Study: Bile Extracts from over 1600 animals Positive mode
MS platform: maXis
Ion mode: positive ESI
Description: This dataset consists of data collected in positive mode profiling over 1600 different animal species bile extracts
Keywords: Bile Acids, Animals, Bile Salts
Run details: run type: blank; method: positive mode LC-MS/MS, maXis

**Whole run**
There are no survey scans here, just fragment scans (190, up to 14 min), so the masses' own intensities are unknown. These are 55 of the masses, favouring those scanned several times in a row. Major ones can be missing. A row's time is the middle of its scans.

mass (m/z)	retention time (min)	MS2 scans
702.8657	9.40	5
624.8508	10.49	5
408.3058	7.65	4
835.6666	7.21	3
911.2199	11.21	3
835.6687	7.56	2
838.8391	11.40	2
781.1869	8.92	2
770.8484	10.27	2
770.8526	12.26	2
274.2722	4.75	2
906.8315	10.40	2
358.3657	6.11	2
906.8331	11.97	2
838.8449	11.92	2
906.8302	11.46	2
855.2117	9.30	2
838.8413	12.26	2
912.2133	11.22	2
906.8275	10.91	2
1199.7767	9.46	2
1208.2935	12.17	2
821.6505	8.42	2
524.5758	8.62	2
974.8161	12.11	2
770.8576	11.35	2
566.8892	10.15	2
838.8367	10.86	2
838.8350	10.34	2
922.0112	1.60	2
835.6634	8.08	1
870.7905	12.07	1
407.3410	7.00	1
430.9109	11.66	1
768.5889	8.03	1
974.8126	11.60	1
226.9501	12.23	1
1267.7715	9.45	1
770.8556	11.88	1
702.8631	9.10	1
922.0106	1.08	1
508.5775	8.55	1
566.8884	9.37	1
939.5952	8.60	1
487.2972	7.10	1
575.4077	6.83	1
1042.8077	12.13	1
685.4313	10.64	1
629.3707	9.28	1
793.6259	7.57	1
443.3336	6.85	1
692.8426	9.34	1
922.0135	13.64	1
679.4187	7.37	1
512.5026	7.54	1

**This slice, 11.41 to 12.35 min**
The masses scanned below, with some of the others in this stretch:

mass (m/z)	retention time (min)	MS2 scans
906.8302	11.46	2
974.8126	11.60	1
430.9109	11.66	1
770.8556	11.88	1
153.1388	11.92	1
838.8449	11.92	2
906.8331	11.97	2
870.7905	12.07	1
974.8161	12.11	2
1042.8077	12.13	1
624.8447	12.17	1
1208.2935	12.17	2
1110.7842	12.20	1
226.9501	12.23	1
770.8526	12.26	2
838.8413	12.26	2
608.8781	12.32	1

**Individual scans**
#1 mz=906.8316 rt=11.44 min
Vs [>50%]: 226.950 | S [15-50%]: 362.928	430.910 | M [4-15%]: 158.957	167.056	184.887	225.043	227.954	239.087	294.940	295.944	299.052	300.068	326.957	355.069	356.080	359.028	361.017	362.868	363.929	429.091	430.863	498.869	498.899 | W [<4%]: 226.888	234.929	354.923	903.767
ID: Likely salt cluster ion. A better scan would help confirm this. Estimated probability 0.86.

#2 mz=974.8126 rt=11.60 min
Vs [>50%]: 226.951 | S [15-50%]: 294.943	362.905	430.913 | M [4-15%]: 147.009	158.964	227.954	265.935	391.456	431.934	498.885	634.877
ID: Ion formula probably C63H108NO6+. A better scan would help confirm this. Some main peaks are unassigned, so the spectrum may be mixed.

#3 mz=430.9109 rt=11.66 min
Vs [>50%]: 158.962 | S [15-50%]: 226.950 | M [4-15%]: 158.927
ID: Likely salt cluster ion. Estimated probability 0.80.

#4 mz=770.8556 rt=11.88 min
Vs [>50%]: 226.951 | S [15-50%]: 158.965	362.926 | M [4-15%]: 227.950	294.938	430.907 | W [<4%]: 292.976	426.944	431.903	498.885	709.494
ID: Likely salt cluster ion. A better scan would help confirm this. Estimated probability 0.87.

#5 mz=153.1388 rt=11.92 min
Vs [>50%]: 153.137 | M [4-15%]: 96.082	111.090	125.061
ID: Composition C9H17N2+; not identified further.

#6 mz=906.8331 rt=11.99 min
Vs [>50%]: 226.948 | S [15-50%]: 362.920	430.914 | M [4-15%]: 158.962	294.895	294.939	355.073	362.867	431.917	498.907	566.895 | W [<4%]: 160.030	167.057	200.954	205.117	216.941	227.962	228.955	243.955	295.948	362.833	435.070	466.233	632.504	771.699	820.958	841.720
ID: Likely salt cluster ion: C13H9O22F6Na12+. A better scan would help confirm this. Estimated probability 0.79.

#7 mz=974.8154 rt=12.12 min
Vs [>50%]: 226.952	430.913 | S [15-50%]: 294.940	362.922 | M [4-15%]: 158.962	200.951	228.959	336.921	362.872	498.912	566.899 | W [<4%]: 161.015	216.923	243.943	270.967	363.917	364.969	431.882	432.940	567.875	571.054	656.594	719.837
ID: Likely salt cluster ion. Estimated probability 0.65.

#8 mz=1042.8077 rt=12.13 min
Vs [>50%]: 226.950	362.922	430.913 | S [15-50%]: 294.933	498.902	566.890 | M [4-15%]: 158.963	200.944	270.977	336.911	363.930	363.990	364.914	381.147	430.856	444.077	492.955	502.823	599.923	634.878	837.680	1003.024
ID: Likely salt cluster ion. Estimated probability 0.95.

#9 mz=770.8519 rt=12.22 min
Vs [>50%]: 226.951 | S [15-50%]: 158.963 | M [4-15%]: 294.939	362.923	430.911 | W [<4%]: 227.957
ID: Likely salt cluster ion. A better scan would help confirm this. Estimated probability 0.88.

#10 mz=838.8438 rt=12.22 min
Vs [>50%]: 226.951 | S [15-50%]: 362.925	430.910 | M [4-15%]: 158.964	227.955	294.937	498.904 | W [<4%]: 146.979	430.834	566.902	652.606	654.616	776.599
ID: Likely salt cluster ion. Estimated probability 0.89.

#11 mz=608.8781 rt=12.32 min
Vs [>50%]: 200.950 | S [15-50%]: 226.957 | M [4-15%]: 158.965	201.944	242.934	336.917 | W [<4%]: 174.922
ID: Likely inorganic or metal-containing ion. Estimated probability 0.80.

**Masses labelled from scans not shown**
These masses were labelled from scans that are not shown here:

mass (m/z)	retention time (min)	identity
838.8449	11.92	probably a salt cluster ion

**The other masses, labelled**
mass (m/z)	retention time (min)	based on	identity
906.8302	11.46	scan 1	probably a salt cluster ion
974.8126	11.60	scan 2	tentatively C63H108NO6+ (the spectrum may be mixed)
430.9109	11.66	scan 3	probably a salt cluster ion
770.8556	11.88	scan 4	probably a salt cluster ion
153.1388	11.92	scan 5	probably C9H17N2+
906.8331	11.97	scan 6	probably a salt cluster ion
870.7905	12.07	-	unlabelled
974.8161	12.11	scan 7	probably a salt cluster ion
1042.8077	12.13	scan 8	probably a salt cluster ion
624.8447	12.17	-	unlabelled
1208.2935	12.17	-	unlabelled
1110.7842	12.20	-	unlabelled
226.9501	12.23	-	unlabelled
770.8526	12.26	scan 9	probably a salt cluster ion
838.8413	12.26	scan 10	probably a salt cluster ion
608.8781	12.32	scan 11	probably an inorganic or metal-containing ion